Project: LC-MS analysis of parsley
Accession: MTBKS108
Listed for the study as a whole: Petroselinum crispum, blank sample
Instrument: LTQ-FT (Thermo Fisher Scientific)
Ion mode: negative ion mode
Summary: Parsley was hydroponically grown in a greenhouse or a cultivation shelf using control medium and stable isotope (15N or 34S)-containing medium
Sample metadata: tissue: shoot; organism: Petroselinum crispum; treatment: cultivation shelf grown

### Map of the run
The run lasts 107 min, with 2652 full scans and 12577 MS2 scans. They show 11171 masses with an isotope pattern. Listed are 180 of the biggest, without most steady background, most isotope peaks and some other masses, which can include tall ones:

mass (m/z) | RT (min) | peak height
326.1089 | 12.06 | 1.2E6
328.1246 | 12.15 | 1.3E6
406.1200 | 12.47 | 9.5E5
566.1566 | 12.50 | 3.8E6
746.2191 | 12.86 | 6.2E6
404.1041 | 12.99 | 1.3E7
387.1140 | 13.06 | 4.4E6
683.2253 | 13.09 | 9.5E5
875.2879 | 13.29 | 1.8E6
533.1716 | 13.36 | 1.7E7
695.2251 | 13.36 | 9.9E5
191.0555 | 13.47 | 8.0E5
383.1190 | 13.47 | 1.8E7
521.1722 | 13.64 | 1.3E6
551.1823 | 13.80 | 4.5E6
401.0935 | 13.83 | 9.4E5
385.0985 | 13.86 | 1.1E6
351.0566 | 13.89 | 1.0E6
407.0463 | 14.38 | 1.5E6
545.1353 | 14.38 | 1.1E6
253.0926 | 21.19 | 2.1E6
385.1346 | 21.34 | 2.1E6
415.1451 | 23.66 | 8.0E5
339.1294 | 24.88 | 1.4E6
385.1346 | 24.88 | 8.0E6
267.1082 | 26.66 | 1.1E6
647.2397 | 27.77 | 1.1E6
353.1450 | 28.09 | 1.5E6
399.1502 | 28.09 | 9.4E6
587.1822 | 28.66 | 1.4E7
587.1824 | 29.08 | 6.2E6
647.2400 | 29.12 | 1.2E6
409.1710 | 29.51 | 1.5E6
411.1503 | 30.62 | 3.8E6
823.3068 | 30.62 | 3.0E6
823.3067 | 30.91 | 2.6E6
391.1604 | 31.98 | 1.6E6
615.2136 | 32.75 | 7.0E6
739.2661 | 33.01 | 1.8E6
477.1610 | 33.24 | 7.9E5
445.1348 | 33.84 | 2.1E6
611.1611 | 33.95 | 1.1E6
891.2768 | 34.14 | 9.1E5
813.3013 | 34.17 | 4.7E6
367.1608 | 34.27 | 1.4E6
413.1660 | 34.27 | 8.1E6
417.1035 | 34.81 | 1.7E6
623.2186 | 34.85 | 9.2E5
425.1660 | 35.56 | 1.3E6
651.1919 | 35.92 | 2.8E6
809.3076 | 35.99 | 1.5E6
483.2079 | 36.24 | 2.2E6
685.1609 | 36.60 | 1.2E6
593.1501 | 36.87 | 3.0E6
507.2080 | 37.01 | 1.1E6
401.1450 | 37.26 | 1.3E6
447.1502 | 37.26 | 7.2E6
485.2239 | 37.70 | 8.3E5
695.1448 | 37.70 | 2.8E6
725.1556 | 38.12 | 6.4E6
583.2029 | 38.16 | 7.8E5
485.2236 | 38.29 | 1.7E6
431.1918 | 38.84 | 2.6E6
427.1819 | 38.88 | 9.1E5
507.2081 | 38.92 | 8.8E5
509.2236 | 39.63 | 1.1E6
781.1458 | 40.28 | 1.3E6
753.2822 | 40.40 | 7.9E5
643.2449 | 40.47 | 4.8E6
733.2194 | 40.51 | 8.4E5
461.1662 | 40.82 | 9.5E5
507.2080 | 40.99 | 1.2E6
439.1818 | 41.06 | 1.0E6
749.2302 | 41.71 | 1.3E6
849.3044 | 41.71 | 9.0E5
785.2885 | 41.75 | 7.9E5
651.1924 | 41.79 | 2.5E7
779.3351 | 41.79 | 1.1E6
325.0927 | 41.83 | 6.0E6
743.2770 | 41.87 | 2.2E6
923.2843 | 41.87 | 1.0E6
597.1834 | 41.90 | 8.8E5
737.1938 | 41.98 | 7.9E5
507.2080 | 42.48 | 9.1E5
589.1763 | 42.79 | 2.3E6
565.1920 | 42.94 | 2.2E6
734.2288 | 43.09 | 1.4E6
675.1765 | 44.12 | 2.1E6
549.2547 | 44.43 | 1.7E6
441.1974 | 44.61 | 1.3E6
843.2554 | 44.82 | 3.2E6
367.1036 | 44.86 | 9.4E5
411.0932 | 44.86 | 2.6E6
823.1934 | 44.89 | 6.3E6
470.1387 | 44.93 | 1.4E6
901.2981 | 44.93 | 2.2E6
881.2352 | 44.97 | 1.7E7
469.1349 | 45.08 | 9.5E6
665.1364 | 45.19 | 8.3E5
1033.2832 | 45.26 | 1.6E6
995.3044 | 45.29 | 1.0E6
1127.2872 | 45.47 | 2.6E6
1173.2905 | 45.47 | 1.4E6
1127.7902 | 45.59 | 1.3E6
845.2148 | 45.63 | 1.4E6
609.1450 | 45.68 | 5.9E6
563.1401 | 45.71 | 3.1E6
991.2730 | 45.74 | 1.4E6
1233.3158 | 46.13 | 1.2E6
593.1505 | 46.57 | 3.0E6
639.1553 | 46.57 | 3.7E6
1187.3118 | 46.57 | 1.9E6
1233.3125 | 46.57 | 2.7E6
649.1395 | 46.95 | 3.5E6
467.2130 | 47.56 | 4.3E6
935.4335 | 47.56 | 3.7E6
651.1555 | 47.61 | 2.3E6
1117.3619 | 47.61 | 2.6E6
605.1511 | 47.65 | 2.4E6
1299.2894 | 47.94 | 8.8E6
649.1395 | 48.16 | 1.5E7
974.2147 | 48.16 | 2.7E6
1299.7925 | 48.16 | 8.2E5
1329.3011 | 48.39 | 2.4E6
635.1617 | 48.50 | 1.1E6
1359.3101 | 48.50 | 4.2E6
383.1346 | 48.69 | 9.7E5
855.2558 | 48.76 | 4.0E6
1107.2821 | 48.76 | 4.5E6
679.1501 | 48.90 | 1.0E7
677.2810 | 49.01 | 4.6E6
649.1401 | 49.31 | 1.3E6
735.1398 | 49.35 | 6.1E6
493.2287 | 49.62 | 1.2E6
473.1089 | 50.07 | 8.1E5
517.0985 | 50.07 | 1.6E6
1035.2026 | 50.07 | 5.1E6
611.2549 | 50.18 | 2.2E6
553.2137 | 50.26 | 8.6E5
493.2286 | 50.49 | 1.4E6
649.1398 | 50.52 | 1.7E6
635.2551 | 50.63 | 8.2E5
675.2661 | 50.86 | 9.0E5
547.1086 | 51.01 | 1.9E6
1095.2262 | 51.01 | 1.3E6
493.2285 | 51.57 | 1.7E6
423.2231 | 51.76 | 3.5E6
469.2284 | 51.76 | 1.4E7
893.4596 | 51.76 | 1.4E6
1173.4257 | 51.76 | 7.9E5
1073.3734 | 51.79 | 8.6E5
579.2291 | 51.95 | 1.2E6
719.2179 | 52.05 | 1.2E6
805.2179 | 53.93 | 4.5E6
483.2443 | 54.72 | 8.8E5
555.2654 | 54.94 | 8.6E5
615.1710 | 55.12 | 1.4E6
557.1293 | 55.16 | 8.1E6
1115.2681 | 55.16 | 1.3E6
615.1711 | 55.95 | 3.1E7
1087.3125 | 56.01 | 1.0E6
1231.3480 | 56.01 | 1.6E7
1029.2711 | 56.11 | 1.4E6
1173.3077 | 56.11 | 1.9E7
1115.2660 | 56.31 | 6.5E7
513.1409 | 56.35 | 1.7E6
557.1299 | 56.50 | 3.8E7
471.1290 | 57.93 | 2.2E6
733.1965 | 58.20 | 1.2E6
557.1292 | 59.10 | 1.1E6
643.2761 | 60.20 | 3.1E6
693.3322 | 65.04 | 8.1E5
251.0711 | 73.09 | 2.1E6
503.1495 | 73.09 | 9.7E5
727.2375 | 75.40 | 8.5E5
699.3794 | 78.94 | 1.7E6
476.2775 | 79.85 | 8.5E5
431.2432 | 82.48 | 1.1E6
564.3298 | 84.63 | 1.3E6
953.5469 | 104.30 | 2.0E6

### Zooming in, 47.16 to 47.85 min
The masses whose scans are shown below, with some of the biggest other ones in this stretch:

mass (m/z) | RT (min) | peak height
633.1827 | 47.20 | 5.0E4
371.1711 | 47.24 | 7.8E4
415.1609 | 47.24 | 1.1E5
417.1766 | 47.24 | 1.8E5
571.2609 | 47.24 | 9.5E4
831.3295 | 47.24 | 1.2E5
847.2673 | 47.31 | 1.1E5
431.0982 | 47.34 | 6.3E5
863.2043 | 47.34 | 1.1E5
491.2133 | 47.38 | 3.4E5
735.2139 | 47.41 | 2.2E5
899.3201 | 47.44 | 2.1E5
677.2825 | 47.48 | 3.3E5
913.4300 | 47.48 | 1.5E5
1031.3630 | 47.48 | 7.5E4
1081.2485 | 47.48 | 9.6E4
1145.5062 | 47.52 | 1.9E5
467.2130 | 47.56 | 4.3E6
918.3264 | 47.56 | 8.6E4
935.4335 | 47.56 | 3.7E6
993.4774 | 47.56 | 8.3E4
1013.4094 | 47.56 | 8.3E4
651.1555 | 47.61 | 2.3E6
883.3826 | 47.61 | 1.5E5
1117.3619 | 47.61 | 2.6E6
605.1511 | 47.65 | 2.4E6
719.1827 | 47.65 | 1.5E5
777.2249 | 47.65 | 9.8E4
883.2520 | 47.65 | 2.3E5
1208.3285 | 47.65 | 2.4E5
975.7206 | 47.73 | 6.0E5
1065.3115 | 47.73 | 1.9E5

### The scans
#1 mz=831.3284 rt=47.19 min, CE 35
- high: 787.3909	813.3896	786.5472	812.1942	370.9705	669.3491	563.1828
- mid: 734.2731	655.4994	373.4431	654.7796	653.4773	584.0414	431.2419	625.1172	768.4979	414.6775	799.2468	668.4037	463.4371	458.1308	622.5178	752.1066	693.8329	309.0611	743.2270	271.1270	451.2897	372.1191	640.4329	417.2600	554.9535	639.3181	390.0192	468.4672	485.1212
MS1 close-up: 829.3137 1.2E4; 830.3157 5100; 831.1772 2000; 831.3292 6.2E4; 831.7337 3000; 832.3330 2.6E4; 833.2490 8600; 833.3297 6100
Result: Tentative composition C38H55O20-. Some main peaks are unassigned, so the spectrum may be mixed.

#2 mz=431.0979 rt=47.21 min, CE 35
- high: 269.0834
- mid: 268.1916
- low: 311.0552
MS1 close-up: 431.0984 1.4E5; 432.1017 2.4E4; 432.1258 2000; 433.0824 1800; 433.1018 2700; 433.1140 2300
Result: Tentative composition C21H19O10-. A better scan would help confirm this.

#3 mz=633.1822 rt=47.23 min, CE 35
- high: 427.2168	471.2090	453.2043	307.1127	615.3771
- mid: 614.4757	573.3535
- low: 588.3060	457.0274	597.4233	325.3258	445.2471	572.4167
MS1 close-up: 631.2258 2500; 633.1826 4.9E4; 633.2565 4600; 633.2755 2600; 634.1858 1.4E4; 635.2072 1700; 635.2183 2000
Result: Ranked ion formulas (unconfirmed): C22H39N2O15P2-, score 0.13. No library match.

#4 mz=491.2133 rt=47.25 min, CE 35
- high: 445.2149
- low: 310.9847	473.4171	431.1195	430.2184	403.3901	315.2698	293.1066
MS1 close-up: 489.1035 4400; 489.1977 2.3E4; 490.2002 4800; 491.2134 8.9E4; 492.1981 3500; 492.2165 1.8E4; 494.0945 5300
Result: Tentative composition C22H35O12-.

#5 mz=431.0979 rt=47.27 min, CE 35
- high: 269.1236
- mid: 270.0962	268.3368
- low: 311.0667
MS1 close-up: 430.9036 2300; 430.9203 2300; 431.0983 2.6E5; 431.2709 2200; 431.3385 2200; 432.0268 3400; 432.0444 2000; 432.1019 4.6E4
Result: Tentative composition C21H19O10-. A better scan would help confirm this. Some main peaks are unassigned, so the spectrum may be mixed.

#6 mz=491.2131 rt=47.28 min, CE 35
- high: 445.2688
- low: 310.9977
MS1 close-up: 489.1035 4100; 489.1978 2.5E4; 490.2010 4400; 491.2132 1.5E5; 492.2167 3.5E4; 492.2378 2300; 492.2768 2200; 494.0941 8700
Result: Tentative composition C22H35O12-. A better scan would help confirm this. Some main peaks are unassigned, so the spectrum may be mixed.

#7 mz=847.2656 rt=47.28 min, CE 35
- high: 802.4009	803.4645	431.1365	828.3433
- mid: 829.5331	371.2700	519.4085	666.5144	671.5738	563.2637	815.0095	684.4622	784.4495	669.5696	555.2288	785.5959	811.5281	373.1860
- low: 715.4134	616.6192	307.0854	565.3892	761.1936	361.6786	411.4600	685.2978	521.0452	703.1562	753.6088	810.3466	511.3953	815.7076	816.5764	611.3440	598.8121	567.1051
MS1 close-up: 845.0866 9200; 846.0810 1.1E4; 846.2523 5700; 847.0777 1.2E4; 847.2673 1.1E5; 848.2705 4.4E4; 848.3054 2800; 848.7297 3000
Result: Tentative composition C40H47O20-. Some main peaks are unassigned, so the spectrum may be mixed.

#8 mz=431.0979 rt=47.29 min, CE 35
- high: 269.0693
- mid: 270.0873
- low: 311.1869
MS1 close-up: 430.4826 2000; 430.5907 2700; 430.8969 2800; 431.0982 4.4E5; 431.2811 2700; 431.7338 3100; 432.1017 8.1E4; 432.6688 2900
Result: Tentative composition C21H19O10-. A better scan would help confirm this.

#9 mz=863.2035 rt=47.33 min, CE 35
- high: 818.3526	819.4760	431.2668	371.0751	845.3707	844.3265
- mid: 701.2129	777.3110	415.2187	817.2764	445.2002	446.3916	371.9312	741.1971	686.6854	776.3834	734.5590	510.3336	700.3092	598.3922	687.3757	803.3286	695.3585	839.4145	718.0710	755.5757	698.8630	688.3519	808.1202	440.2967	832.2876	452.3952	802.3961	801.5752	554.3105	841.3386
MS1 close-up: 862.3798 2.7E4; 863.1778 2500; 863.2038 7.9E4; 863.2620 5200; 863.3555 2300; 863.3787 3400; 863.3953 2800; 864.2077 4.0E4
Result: Tentative composition C42H39O20-. Some main peaks are unassigned, so the spectrum may be mixed.

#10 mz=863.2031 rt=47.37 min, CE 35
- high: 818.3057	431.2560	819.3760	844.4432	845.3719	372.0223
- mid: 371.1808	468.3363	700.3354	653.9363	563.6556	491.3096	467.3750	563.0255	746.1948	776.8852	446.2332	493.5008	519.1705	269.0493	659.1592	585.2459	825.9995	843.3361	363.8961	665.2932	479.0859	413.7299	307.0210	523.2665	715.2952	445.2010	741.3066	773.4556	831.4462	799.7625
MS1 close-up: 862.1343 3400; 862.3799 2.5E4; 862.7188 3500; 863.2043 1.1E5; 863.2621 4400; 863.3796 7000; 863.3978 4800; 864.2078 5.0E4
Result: Tentative composition C42H39O20-. A better scan would help confirm this. Some main peaks are unassigned, so the spectrum may be mixed.

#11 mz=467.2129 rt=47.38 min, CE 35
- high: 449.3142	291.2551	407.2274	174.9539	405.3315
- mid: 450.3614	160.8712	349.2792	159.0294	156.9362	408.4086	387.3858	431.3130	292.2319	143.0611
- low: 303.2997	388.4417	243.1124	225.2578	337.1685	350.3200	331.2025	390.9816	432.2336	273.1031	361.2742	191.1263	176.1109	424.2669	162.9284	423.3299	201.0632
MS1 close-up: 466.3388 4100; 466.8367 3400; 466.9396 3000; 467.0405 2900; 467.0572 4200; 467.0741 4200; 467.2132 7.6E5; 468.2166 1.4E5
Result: Tentative composition C20H35O12-. Some main peaks are unassigned, so the spectrum may be mixed.

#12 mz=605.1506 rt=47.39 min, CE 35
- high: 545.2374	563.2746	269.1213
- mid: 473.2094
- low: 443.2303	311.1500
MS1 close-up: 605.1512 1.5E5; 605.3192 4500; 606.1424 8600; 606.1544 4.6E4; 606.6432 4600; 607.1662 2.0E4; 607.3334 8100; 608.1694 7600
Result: Tentative composition C28H29O15-. A better scan would help confirm this. Some main peaks are unassigned, so the spectrum may be mixed.

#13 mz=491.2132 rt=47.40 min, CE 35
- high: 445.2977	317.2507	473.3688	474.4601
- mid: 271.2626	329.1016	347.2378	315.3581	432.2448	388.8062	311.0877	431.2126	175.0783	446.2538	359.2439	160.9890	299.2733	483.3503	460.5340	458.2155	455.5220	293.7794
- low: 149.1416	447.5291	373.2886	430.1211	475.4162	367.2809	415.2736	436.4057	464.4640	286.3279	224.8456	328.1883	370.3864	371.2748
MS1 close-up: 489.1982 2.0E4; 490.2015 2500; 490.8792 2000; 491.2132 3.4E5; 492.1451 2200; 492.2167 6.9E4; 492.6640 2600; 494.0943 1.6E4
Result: Tentative composition C22H35O12-. A better scan would help confirm this. Some main peaks are unassigned, so the spectrum may be mixed.

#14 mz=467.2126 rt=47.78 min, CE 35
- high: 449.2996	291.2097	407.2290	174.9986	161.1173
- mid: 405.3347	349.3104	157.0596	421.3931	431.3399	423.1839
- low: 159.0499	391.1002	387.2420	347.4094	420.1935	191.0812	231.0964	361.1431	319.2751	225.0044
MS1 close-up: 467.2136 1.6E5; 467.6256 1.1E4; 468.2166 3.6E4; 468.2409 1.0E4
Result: Tentative composition C20H35O12-. A better scan would help confirm this. Some main peaks are unassigned, so the spectrum may be mixed.

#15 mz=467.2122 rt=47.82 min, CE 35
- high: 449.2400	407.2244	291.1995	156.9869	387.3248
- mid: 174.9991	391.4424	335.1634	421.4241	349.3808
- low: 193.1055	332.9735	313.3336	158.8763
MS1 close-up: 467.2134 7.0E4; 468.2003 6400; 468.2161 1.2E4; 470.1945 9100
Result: Tentative composition C20H35O12-. A better scan would help confirm this. Some main peaks are unassigned, so the spectrum may be mixed.

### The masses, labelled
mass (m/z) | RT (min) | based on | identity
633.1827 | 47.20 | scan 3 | unlabelled
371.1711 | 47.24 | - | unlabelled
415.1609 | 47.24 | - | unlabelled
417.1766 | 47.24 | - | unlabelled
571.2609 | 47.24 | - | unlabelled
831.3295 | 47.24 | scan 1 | tentatively C38H55O20- (the spectrum may be mixed)
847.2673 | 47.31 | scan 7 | tentatively C40H47O20- (the spectrum may be mixed)
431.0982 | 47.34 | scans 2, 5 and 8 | tentatively C21H19O10-
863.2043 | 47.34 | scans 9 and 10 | tentatively C42H39O20- (the spectrum may be mixed)
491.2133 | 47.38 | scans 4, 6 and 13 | tentatively C22H35O12-
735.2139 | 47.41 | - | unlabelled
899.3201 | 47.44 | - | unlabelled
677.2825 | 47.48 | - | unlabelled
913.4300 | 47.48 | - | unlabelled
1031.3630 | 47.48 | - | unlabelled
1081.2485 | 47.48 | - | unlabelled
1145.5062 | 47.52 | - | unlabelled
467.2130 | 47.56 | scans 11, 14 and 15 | tentatively C20H35O12- (the spectrum may be mixed)
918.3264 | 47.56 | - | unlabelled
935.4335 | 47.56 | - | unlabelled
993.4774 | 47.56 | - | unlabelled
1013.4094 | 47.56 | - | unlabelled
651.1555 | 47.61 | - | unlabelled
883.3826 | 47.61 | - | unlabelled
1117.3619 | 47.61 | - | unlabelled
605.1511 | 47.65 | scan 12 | tentatively C28H29O15- (the spectrum may be mixed)
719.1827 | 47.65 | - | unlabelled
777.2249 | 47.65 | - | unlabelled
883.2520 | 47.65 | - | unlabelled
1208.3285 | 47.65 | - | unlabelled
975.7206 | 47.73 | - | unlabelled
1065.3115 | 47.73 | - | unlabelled